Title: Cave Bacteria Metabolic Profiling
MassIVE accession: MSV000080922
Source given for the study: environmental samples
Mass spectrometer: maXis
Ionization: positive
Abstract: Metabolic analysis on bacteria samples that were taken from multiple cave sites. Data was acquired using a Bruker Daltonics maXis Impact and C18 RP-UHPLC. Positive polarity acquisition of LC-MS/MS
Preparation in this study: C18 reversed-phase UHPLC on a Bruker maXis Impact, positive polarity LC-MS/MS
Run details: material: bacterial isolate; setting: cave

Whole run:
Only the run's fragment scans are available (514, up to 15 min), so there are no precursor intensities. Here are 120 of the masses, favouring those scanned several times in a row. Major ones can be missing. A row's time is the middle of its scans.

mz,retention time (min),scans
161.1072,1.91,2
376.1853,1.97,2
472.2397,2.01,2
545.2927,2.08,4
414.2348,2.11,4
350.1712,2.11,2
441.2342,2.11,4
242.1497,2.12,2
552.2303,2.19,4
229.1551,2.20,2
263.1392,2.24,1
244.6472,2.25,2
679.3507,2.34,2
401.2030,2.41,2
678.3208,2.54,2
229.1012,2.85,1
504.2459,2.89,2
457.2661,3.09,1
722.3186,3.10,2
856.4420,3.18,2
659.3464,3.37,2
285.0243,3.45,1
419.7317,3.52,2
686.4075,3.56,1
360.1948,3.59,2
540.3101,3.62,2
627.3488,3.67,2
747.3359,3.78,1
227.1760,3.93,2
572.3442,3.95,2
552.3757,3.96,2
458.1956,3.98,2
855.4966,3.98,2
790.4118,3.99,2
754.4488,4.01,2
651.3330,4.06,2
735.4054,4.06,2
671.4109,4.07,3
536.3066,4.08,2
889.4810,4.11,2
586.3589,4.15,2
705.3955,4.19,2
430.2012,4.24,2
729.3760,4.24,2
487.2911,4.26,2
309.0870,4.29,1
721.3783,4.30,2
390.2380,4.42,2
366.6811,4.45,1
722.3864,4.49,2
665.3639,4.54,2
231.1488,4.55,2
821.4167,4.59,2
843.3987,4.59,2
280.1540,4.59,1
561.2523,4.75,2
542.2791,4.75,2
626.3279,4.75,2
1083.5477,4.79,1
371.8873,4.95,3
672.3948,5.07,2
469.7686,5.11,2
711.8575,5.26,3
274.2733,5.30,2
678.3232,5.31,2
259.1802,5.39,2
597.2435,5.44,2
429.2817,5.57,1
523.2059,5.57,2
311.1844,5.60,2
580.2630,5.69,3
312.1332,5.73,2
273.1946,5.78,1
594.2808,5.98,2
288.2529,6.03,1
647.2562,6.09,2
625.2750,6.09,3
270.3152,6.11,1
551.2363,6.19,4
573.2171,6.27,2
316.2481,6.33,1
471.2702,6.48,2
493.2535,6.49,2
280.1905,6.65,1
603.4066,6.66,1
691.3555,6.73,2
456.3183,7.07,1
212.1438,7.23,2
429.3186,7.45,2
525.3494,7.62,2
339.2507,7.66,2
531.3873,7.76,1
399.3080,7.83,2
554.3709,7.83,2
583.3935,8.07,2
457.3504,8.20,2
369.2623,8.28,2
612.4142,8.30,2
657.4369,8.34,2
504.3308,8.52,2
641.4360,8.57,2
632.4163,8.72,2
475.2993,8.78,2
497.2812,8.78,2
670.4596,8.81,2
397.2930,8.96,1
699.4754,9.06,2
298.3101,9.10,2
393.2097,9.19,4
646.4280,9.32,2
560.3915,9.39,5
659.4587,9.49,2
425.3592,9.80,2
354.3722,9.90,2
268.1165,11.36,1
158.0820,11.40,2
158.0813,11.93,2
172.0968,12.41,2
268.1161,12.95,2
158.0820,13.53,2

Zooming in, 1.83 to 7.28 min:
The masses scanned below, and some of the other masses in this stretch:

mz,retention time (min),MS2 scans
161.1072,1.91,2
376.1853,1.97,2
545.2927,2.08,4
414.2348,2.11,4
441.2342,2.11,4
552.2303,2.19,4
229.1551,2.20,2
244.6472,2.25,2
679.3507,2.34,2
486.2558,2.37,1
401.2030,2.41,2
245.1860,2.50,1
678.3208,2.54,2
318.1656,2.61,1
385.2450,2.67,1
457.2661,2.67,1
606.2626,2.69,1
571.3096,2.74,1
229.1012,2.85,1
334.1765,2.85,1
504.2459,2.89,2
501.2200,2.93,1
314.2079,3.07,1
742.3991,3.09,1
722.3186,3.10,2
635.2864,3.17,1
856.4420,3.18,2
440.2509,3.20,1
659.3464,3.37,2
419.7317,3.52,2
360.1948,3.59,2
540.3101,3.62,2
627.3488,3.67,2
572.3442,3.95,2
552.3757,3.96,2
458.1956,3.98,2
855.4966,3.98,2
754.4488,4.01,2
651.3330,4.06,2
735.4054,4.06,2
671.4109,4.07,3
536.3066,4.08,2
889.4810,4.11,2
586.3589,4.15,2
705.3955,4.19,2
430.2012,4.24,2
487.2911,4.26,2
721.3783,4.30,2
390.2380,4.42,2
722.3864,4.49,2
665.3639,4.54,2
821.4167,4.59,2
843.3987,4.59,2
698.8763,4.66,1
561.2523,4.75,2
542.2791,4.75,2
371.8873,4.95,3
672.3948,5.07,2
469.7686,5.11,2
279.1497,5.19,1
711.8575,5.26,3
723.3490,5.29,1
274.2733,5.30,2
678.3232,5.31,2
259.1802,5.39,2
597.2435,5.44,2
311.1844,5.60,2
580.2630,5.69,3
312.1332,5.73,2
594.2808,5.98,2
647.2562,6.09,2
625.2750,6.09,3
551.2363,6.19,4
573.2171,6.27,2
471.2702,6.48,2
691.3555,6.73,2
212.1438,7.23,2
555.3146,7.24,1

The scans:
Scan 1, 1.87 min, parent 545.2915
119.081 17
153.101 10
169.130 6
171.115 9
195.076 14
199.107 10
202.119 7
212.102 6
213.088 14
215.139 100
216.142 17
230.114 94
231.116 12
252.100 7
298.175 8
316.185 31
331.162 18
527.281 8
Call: Ion C23H41N6O9+, likely [M+H]+ of C23H40N6O9; structure open. (p = 0.99). Class: Carboxylic acids and derivatives.
Peak formulas, by exact mass:
- 119.081 C4H11N2O2+
- 153.101 C8H13N2O+
- 171.115 C13H15+
- 195.076 C9H11N2O3+
- 199.107 C9H15N2O3+
- 202.119 C8H16N3O3+
- 212.102 C9H14N3O3+
- 215.139 C10H19N2O3+
- 230.114 C9H16N3O4+
- 331.162 C13H23N4O6+
- 527.281 C23H39N6O8+
Structure candidates for C23H40N6O9 [M+H]+, most likely first:
- CC(C)C(NC(=O)C1CCCN1C(=O)C(NC(=O)C(CCC(N)=O)NC(=O)C(N)C(C)O)C(C)O)C(=O)O (in silico): 22%
- something else: 78%

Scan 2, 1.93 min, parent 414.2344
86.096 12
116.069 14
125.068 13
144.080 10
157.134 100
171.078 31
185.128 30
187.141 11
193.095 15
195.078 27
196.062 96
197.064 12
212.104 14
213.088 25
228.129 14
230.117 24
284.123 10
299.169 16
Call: Ion C18H32N5O6+, likely [M+H]+ of C18H31N5O6; structure open. (p = 0.94). Class: Polypeptides.
Peak formulas, by exact mass:
- 86.096 C5H12N+
- 144.080 C10H10N+
- 157.134 C8H17N2O+
- 171.078 C7H11N2O3+
- 185.128 C9H17N2O2+
- 195.078 C9H11N2O3+
- 212.104 C9H14N3O3+
- 213.088 C9H13N2O4+
- 228.129 C5H18N5O5+
- 284.123 C12H18N3O5+
- 299.169 C13H23N4O4+
Structure candidates for C18H31N5O6 [M+H]+, most likely first:
- CC(C)CC(NC(=O)C(C)N)C(=O)NC(CC(N)=O)C(=O)N1CCCC1C(=O)O (in silico): 8%
- CCC(C)C(NC(=O)C(C)N)C(=O)NC(CC(N)=O)C(=O)N1CCCC1C(=O)O (in silico): 5%
- something else: 87%

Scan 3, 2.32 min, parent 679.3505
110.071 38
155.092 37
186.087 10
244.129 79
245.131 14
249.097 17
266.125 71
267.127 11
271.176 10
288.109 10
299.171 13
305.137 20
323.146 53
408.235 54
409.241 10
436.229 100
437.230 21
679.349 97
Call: Ion C29H47N10O9+, likely [M+H]+ of C29H46N10O9; structure open. (p = 0.98). Class: Polypeptides.
Peak formulas, by exact mass:
- 110.071 C5H8N3+
- 155.092 C6H11N4O+
- 679.349 precursor
Structure candidates for C29H46N10O9 [M+H]+, most likely first:
- CC(C)CC(NC(=O)CNC(=O)C(CCC(N)=O)NC(=O)C(N)Cc1cnc[nH]1)C(=O)N1CCCC1C(=O)NC(CCC(N)=O)C(=O)O: 46%
- CCC(C)C(NC(=O)CNC(=O)C(CCC(N)=O)NC(=O)C(N)Cc1cnc[nH]1)C(=O)N1CCCC1C(=O)NC(CCC(N)=O)C(=O)O (in silico): 5%
- something else: 49%

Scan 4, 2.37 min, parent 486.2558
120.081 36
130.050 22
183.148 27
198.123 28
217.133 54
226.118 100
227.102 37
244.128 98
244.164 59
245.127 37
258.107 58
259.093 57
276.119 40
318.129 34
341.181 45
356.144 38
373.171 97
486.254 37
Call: Ion C21H36N5O8+, likely [M+H]+ of C21H35N5O8; structure open. (p = 0.94). Class: Polypeptides.
Peak formulas, by exact mass:
- 120.081 C8H10N+
- 130.050 C5H8NO3+
- 198.123 C9H16N3O2+
- 217.133 C13H17N2O+
- 226.118 C10H16N3O3+
- 227.102 C10H15N2O4+
- 244.128 C10H18N3O4+
- 244.164 C11H22N3O3+
- 259.093 C10H15N2O6+
- 276.119 C10H18N3O6+
- 318.129 C12H20N3O7+
- 341.181 C15H25N4O5+
- 356.144 C15H22N3O7+
- 373.171 C15H25N4O7+
- 486.254 precursor

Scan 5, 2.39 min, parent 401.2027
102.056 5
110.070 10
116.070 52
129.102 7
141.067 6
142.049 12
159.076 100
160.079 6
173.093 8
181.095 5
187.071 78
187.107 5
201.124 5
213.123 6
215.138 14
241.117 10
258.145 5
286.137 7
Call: Ion C17H29N4O7+, likely [M+H]+ of C17H28N4O7; structure open. (p = 0.97).
Peak formulas, by exact mass:
- 102.056 C4H8NO2+
- 110.070 C5H8N3+
- 116.070 C5H10NO2+
- 129.102 C6H13N2O+
- 141.067 C6H9N2O2+
- 142.049 C6H8NO3+
- 159.076 C6H11N2O3+
- 173.093 C7H13N2O3+
- 187.071 C7H11N2O4+
- 187.107 C8H15N2O3+
- 201.124 C9H17N2O3+
- 213.123 C10H17N2O3+
- 215.138 C10H19N2O3+
- 258.145 C11H20N3O4+
- 286.137 C12H20N3O5+

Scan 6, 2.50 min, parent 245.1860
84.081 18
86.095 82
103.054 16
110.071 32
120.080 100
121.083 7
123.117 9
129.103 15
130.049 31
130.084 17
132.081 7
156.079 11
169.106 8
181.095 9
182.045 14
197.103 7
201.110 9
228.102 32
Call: Ion formula probably C12H25N2O3+. (p = 0.80). Class: Carboxylic acids and derivatives. A better scan would help confirm this.
Peak formulas, by exact mass:
- 84.081 C5H10N+
- 86.095 C5H12N+
- 103.054 C8H7+
- 120.080 C8H10N+
- 123.117 C9H15+
- 129.103 C6H13N2O+
- 130.049 C5H8NO3+
- 132.081 C9H10N+

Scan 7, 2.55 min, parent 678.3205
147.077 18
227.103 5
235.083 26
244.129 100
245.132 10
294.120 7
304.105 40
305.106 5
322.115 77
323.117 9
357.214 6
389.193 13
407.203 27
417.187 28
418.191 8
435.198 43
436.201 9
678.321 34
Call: Ion formula probably C29H44N9O10+. (p = 0.61).
Peak formulas, by exact mass:
- 147.077 C5H11N2O3+
- 678.321 precursor

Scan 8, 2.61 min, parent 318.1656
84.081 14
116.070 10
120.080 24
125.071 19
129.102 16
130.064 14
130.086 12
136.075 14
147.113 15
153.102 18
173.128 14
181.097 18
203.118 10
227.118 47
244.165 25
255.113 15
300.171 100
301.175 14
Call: Ion C13H24N3O6+, likely [M+H]+ of C13H23N3O6; structure open. A better scan would help confirm this. (p = 0.75).
Peak formulas, by exact mass:
- 84.081 C5H10N+
- 116.070 C5H10NO2+
- 120.080 C8H10N+
- 125.071 C6H9N2O+
- 129.102 C6H13N2O+
- 130.064 C9H8N+
- 130.086 C6H12NO2+
- 136.075 C8H10NO+
- 147.113 C6H15N2O2+
- 153.102 C8H13N2O+
- 173.128 C8H17N2O2+
- 181.097 C9H13N2O2+
- 203.118 C12H15N2O+
- 244.165 C11H22N3O3+

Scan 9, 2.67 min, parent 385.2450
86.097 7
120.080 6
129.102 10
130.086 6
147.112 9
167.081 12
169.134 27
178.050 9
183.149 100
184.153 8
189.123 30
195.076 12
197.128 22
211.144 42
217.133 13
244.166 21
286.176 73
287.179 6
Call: Ion C18H33N4O5+, likely [M+H]+ of C18H32N4O5; structure open. (p = 0.95). Class: Polypeptides.
Peak formulas, by exact mass:
- 86.097 C5H12N+
- 120.080 C8H10N+
- 129.102 C6H13N2O+
- 130.086 C6H12NO2+
- 147.112 C6H15N2O2+
- 167.081 C8H11N2O2+
- 169.134 C9H17N2O+
- 178.050 C9H8NO3+
- 183.149 C10H19N2O+
- 189.123 C8H17N2O3+
- 195.076 C9H11N2O3+
- 197.128 C10H17N2O2+
- 211.144 C11H19N2O2+
- 244.166 C11H22N3O3+
- 286.176 C13H24N3O4+
Structure candidates for C18H32N4O5 [M+H]+, most likely first:
- CC(C)CC(NC(=O)C1CCCN1C(=O)C(N)C(C)C)C(=O)NCC(=O)O (in silico): 17%
- CCC(C)C(NC(=O)C1CCCN1C(=O)C(N)C(C)C)C(=O)NCC(=O)O (in silico): 5%
- something else: 78%

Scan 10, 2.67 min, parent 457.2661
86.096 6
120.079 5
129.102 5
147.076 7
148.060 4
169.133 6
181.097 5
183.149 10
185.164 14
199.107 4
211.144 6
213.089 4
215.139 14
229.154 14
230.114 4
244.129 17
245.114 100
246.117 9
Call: Ion C21H37N4O7+, likely [M+H]+ of C21H36N4O7; structure open. (p = 0.79).
Peak formulas, by exact mass:
- 86.096 C5H12N+
- 120.079 C8H10N+
- 129.102 C6H13N2O+
- 147.076 C5H11N2O3+
- 148.060 C5H10NO4+
- 169.133 C9H17N2O+
- 181.097 C9H13N2O2+
- 183.149 C10H19N2O+
- 185.164 C10H21N2O+
- 199.107 C9H15N2O3+
- 211.144 C11H19N2O2+
- 215.139 C10H19N2O3+
- 229.154 C11H21N2O3+
- 230.114 C9H16N3O4+
- 244.129 C10H18N3O4+
- 245.114 C10H17N2O5+

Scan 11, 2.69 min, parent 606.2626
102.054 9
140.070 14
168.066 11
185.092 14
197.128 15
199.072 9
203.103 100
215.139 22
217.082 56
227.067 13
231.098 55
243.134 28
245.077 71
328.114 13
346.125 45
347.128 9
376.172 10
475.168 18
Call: Ion C24H40N5O13+, likely [M+H]+ of C24H39N5O13; structure open. (p = 0.99). Class: Carboxylic acids and derivatives.
Peak formulas, by exact mass:
- 140.070 C7H10NO2+
- 168.066 C8H10NO3+
- 185.092 C8H13N2O3+
- 197.128 C10H17N2O2+
- 199.072 C8H11N2O4+
- 203.103 C8H15N2O4+
- 215.139 C10H19N2O3+
- 217.082 C8H13N2O5+
- 227.067 C9H11N2O5+
- 231.098 C9H15N2O5+
- 243.134 C11H19N2O4+
- 245.077 C9H13N2O6+
Structure candidates for C24H39N5O13 [M+H]+, most likely first:
- CCC(C)C(NC(=O)C(CCC(=O)O)NC(=O)C(CC(=O)O)NC(=O)C(CCC(=O)O)NC(=O)C(N)C(C)O)C(=O)O (in silico): 6%
- CC(C)CC(NC(=O)C(CCC(=O)O)NC(=O)C(CC(=O)O)NC(=O)C(CCC(=O)O)NC(=O)C(N)C(C)O)C(=O)O (in silico): 4%
- something else: 90%

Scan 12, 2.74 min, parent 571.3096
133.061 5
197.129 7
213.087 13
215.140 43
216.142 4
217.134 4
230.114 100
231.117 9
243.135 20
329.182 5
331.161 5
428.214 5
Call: Ion C25H43N6O9+, likely [M+H]+ of C25H42N6O9; structure open. (p = 0.99). Class: Polypeptides.
Peak formulas, by exact mass:
- 133.061 C4H9N2O3+
- 197.129 C10H17N2O2+
- 215.140 C10H19N2O3+
- 230.114 C9H16N3O4+
Structure candidates for C25H42N6O9 [M+H]+, most likely first:
- CCC(C)C(NC(=O)C(N)CCC(=O)O)C(=O)NC(C(=O)N1CCCC1C(=O)NC(CC(N)=O)C(=O)O)C(C)C: 49%
- something else: 51%

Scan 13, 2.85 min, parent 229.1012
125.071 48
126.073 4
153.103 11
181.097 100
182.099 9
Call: Tentatively cyclo(methionylpropyl), CSCCC1NC(=O)C2CCCN2C1=O or a related isomer (C10H16N2O2S, [M+H]+). (p = 0.59).
Peak formulas, by exact mass:
- 125.071 C6H9N2O+
- 153.103 C8H13N2O+
- 181.097 C9H13N2O2+

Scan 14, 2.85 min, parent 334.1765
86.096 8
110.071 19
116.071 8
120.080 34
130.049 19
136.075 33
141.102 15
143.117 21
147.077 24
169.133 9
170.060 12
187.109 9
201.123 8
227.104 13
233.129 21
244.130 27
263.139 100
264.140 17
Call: Tentatively Ala-Pro-Phe, CC(N)C(=O)N1CCCC1C(=O)NC(Cc1ccccc1)C(=O)O or a related isomer (C17H23N3O4, [M+H]+). (p = 0.51).
Peak formulas, by exact mass:
- 86.096 C5H12N+
- 110.071 C5H8N3+
- 116.071 C5H10NO2+
- 120.080 C8H10N+
- 130.049 C5H8NO3+
- 136.075 C8H10NO+
- 141.102 C7H13N2O+
- 143.117 C7H15N2O+
- 147.077 C5H11N2O3+
- 169.133 C9H17N2O+
- 170.060 C11H8NO+
- 187.109 C8H15N2O3+
- 201.123 C9H17N2O3+
- 227.104 C10H15N2O4+
- 233.129 C13H17N2O2+
- 244.130 C10H18N3O4+
- 263.139 C14H19N2O3+
Structure candidates for C17H23N3O4 [M+H]+, most likely first:
- Ala-Pro-Phe, CC(N)C(=O)N1CCCC1C(=O)NC(Cc1ccccc1)C(=O)O: 40%
- something else: 60%

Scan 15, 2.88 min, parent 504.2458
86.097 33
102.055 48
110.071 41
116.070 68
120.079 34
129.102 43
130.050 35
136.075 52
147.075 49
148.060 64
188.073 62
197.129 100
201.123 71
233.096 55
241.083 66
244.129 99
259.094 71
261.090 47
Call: Fragments with one fitting formula: 116.070 C5H10NO2+, 102.055 C4H8NO2+, 86.097 C5H12N+. Often a marker: 86.097 (leucine or isoleucine immonium); isomers are possible.

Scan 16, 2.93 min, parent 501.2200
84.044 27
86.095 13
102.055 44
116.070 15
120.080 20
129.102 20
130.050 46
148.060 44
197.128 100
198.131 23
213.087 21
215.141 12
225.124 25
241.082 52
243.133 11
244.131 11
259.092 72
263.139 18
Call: Ion C21H33N4O10+, likely [M+H]+ of C21H32N4O10; structure open. (p = 0.87). Class: Polypeptides.
Peak formulas, by exact mass:
- 84.044 C4H6NO+
- 86.095 C5H12N+
- 102.055 C4H8NO2+
- 116.070 C5H10NO2+
- 120.080 C8H10N+
- 129.102 C6H13N2O+
- 130.050 C5H8NO3+
- 148.060 C5H10NO4+
- 197.128 C10H17N2O2+
- 213.087 C9H13N2O4+
- 225.124 C11H17N2O3+
- 241.082 C10H13N2O5+
- 243.133 C11H19N2O4+
- 259.092 C10H15N2O6+
- 263.139 C14H19N2O3+
Structure candidates for C21H32N4O10 [M+H]+, most likely first:
- CCC(C)C(NC(=O)C1CCC(=O)N1)C(=O)NC(CCC(=O)O)C(=O)NC(CCC(=O)O)C(=O)O (in silico): 6%
- CC(C)CC(NC(=O)C1CCC(=O)N1)C(=O)NC(CCC(=O)O)C(=O)NC(CCC(=O)O)C(=O)O (in silico): 6%
- something else: 88%

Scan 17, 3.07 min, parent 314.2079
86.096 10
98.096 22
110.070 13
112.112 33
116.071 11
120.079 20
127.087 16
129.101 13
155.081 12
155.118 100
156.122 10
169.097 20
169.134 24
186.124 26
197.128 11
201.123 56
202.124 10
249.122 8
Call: Composition C15H28N3O4+; not identified further. (p = 0.96). Class: Carboxylic acids and derivatives. A better scan would help confirm this.
Peak formulas, by exact mass:
- 86.096 C5H12N+
- 98.096 C6H12N+
- 110.070 C5H8N3+
- 112.112 C7H14N+
- 116.071 C5H10NO2+
- 127.087 C6H11N2O+
- 129.101 C6H13N2O+
- 155.081 C7H11N2O2+
- 155.118 C8H15N2O+
- 169.097 C8H13N2O2+
- 169.134 C9H17N2O+
- 186.124 C8H16N3O2+
- 197.128 C10H17N2O2+
- 201.123 C9H17N2O3+

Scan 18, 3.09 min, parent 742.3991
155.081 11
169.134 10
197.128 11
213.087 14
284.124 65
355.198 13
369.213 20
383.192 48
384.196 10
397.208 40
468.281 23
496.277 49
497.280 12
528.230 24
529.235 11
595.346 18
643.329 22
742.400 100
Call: Tentatively CCC(C)C(NC(=O)C(CCC(=O)O)NC(=O)CNC(=O)C1CCCN1C(=O)C(N)C(C)C)C(=O)NC(C(=O)NC(CCC(=O)O)C(=O)O)C(C)C or a related isomer (C33H55N7O12, [M+H]+). (p = 0.61).
Peak formulas, by exact mass:
- 155.081 C7H11N2O2+
- 169.134 C9H17N2O+
- 197.128 C10H17N2O2+
- 643.329 C28H47N6O11+
- 742.400 precursor

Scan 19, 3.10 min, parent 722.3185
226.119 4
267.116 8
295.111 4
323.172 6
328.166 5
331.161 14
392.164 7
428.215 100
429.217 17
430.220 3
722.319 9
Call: Ion C32H48N7O10S+, likely [M+H]+ of C32H47N7O10S; structure open. (p = 0.81).
Structure candidates for C32H47N7O10S [M+H]+, most likely first:
- CS(=O)CCC(N)C(=O)NC(Cc1ccccc1)C(=O)N1CCCC1C(=O)N1CCCC1C(=O)NC(CCC(N)=O)C(=O)NC(CO)C(=O)O (in silico): 20%
- something else: 80%

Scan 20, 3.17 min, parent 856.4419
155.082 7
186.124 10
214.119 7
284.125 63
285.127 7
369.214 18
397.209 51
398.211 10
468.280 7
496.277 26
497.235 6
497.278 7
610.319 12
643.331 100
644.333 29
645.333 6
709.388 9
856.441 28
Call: Ion C37H62N9O14+, likely [M+H]+ of C37H61N9O14; structure open. (p = 0.85). Class: Carboxylic acids and derivatives.
Peak formulas, by exact mass:
- 155.082 C7H11N2O2+
- 186.124 C8H16N3O2+
- 214.119 C9H16N3O3+
- 856.441 precursor
Structure candidates for C37H61N9O14 [M+H]+, most likely first:
- CCC(C)C(NC(=O)C(CCC(=O)O)NC(=O)CNC(=O)C1CCCN1C(=O)C(NC(=O)C(N)CC(N)=O)C(C)C)C(=O)NC(C(=O)NC(CCC(=O)O)C(=O)O)C(C)C (in silico): 7%
- CC(C)CC(NC(=O)C(CCC(=O)O)NC(=O)CNC(=O)C1CCCN1C(=O)C(NC(=O)C(N)CC(N)=O)C(C)C)C(=O)NC(C(=O)NC(CCC(=O)O)C(=O)O)C(C)C (in silico): 4%
- something else: 89%

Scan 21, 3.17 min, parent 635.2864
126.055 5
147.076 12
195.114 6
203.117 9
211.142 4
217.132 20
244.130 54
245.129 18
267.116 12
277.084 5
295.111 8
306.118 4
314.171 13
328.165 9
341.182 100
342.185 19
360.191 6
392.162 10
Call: Ion C29H43N6O8S+, likely [M+H]+ of C29H42N6O8S; structure open. (p = 0.79).
Peak formulas, by exact mass:
- 126.055 C6H8NO2+
- 147.076 C5H11N2O3+
- 203.117 C12H15N2O+
- 244.130 C10H18N3O4+
Structure candidates for C29H42N6O8S [M+H]+, most likely first:
- CSCCC(N)C(=O)NC(Cc1ccc(O)cc1)C(=O)N1CCCC1C(=O)N1CCCC1C(=O)NC(CCC(N)=O)C(=O)O (in silico): 7%
- CSCCC(NC(=O)C(N)Cc1ccc(O)cc1)C(=O)N1CCCC1C(=O)N1CCCC1C(=O)NC(CCC(N)=O)C(=O)O (in silico): 4%
- something else: 89%

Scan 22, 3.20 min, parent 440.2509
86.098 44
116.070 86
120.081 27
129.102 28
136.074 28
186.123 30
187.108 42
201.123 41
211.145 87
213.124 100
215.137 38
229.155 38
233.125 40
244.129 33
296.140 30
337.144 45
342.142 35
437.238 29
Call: Ion C20H34N5O6+, likely [M+H]+ of C20H33N5O6; structure open. A better scan would help confirm this. (p = 0.75).
Peak formulas, by exact mass:
- 86.098 C5H12N+
- 116.070 C5H10NO2+
- 120.081 C8H10N+
- 129.102 C6H13N2O+
- 186.123 C8H16N3O2+
- 187.108 C8H15N2O3+
- 201.123 C9H17N2O3+
- 211.145 C11H19N2O2+
- 213.124 C10H17N2O3+
- 229.155 C11H21N2O3+
- 233.125 C8H17N4O4+
- 244.129 C10H18N3O4+
- 296.140 C17H18N3O2+
- 337.144 C16H21N2O6+
- 342.142 C13H20N5O6+
Structure candidates for C20H33N5O6 [M+H]+, most likely first:
- CCC(C)C(NC(=O)C1CCCN1C(=O)C1CCCN1C(=O)C(N)CC(N)=O)C(=O)O (in silico): 6%
- CC(C)CC(NC(=O)C1CCCN1C(=O)C1CCCN1C(=O)C(N)CC(N)=O)C(=O)O (in silico): 4%
- something else: 90%

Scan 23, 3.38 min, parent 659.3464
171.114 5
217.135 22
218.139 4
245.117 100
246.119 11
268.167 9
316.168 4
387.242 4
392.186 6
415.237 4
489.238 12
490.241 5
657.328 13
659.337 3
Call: Likely CC(NC(=O)C(N)C(C)C)C(=O)N1CCCC1C(=O)NC(Cc1ccccc1)C(=O)N1CCCC1C(=O)NC(CCC(=O)O)C(=O)O or a close isomer (C32H46N6O9, [M+H]+). (p = 0.73). Class: Carboxylic acids and derivatives. A better scan would help confirm this.
Peak formulas, by exact mass:
- 171.114 C8H15N2O2+
- 217.135 C13H17N2O+
- 659.337 precursor

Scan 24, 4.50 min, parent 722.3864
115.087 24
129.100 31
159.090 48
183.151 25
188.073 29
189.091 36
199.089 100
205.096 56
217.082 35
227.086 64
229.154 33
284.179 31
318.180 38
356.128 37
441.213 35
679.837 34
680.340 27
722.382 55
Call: Losses from the precursor: C3H6 to 680.340. Fragments with one fitting formula: 115.087 C5H11N2O+.

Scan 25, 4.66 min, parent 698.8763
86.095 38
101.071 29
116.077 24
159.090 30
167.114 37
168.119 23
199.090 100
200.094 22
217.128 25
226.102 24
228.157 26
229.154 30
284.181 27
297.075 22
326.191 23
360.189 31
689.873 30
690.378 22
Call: Fragments with one fitting formula: 101.071 C4H9N2O+, 86.095 C5H12N+. Often a marker: 86.095 (leucine or isoleucine immonium); isomers are possible.

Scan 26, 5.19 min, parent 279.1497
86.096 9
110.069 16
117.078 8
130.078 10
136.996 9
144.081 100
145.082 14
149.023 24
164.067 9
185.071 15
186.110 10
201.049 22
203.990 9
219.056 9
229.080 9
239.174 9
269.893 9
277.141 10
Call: [M+H]+ of C18H18N2O; best candidate, uncertain: N-[2-(1H-indol-3-yl)ethyl]-2-phenylacetamide, O=C(Cc1ccccc1)NCCc1c[nH]c2ccccc12. A better scan would help confirm this. (p = 0.63).
Peak formulas, by exact mass:
- 86.096 C5H12N+
- 144.081 C10H10N+
- 185.071 C11H9N2O+
Structure candidates for C18H18N2O [M+H]+, most likely first:
- N-[2-(1H-indol-3-yl)ethyl]-2-phenylacetamide, O=C(Cc1ccccc1)NCCc1c[nH]c2ccccc12: 63%
- something else: 37%

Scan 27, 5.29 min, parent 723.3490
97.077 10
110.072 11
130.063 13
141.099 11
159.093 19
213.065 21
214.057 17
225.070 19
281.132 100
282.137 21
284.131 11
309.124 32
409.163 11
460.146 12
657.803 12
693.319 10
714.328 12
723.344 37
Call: Fragments with one fitting formula: 97.077 C5H9N2+.

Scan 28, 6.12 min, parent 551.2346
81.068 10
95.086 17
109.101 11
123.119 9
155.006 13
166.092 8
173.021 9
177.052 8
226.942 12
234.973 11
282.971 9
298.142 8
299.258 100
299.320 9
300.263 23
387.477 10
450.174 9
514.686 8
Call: Fragments with one fitting formula: 123.119 C9H15+.

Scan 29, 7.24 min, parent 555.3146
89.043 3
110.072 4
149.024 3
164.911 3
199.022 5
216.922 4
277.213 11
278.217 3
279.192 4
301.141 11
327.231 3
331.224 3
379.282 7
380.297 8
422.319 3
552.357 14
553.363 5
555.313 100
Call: Ion formula probably C27H48NaO10+. This ion alone may not settle the call.

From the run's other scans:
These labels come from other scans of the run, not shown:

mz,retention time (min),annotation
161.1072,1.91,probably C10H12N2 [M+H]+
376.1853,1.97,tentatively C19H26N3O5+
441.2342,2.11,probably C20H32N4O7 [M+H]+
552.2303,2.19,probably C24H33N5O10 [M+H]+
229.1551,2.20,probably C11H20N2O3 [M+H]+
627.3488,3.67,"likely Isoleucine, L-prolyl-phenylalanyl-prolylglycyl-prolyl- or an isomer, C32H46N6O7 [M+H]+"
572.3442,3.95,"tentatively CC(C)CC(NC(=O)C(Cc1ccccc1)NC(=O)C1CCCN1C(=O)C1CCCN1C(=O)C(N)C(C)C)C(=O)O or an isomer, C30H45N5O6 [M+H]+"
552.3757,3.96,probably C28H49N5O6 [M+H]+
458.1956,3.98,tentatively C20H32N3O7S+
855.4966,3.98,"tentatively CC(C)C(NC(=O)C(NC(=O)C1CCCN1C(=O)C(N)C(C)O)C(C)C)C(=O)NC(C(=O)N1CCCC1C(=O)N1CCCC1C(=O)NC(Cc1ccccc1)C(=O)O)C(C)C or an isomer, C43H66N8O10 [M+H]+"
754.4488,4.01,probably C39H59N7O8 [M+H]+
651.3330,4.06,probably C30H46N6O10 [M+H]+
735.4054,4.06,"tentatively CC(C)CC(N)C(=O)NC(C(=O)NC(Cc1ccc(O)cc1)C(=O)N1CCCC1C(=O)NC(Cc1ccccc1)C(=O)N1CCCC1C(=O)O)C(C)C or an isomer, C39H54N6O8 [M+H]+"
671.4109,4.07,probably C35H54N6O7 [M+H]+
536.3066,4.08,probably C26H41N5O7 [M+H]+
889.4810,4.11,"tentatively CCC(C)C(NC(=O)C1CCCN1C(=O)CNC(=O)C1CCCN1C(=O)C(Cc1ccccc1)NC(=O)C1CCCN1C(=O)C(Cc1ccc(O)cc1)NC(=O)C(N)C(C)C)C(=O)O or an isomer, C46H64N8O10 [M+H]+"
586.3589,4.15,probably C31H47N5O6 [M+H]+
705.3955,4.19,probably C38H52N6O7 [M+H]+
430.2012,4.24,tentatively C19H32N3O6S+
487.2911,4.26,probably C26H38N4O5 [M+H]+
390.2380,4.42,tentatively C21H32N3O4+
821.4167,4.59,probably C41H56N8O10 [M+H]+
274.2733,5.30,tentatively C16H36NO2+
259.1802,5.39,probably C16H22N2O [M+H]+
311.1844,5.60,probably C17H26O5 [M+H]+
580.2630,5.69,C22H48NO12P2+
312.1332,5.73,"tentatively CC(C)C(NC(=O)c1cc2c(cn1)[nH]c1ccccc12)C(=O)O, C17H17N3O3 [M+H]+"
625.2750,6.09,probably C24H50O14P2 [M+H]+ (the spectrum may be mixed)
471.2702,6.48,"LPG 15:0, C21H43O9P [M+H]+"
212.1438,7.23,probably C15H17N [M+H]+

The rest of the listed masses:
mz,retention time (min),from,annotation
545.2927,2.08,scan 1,probably C23H40N6O9 [M+H]+
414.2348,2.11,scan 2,probably C18H31N5O6 [M+H]+
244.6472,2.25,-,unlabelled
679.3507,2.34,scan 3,probably C29H46N10O9 [M+H]+
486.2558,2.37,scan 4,probably C21H35N5O8 [M+H]+
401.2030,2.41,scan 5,probably C17H28N4O7 [M+H]+
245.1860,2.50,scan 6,tentatively C12H25N2O3+
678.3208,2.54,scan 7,tentatively C29H44N9O10+
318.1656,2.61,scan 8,probably C13H23N3O6 [M+H]+
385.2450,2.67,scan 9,probably C18H32N4O5 [M+H]+
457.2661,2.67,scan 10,probably C21H36N4O7 [M+H]+
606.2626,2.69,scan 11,probably C24H39N5O13 [M+H]+
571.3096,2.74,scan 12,probably C25H42N6O9 [M+H]+
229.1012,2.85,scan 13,"tentatively cyclo(methionylpropyl) or an isomer, C10H16N2O2S [M+H]+"
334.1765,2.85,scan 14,"tentatively Ala-Pro-Phe or an isomer, C17H23N3O4 [M+H]+"
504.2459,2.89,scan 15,unlabelled
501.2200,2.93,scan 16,probably C21H32N4O10 [M+H]+
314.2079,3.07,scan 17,probably C15H28N3O4+
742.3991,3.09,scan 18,"tentatively CCC(C)C(NC(=O)C(CCC(=O)O)NC(=O)CNC(=O)C1CCCN1C(=O)C(N)C(C)C)C(=O)NC(C(=O)NC(CCC(=O)O)C(=O)O)C(C)C or an isomer, C33H55N7O12 [M+H]+"
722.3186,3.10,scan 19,probably C32H47N7O10S [M+H]+
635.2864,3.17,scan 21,probably C29H42N6O8S [M+H]+
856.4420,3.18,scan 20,probably C37H61N9O14 [M+H]+
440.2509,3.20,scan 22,probably C20H33N5O6 [M+H]+
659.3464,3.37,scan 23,"likely CC(NC(=O)C(N)C(C)C)C(=O)N1CCCC1C(=O)NC(Cc1ccccc1)C(=O)N1CCCC1C(=O)NC(CCC(=O)O)C(=O)O or an isomer, C32H46N6O9 [M+H]+"
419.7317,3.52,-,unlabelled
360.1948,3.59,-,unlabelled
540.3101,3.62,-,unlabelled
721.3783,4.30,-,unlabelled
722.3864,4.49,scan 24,unlabelled
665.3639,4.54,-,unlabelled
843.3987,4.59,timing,probably [M+Na]+ of the molecule that gives 821.4167 (C41H56N8O10)
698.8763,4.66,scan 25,unlabelled
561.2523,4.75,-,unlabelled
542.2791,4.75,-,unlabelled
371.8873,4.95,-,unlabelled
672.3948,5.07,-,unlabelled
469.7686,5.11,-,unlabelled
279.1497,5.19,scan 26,"tentatively N-[2-(1H-indol-3-yl)ethyl]-2-phenylacetamide, C18H18N2O [M+H]+"
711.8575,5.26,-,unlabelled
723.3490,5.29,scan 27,unlabelled
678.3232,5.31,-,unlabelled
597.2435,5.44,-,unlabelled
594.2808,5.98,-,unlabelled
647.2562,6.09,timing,probably [M+Na]+ of the molecule that gives 625.2750 (C24H50O14P2)
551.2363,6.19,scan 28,unlabelled
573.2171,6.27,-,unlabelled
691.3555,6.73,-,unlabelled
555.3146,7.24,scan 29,tentatively C27H48NaO10+

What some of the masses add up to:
- At 4.59 min, 2 masses probably come from one molecule, C41H56N8O10: 821.4167 [M+H]+ and 843.3987 [M+Na]+.
- At 6.09 min, 2 masses probably come from one molecule, C24H50O14P2: 625.2750 [M+H]+ and 647.2562 [M+Na]+.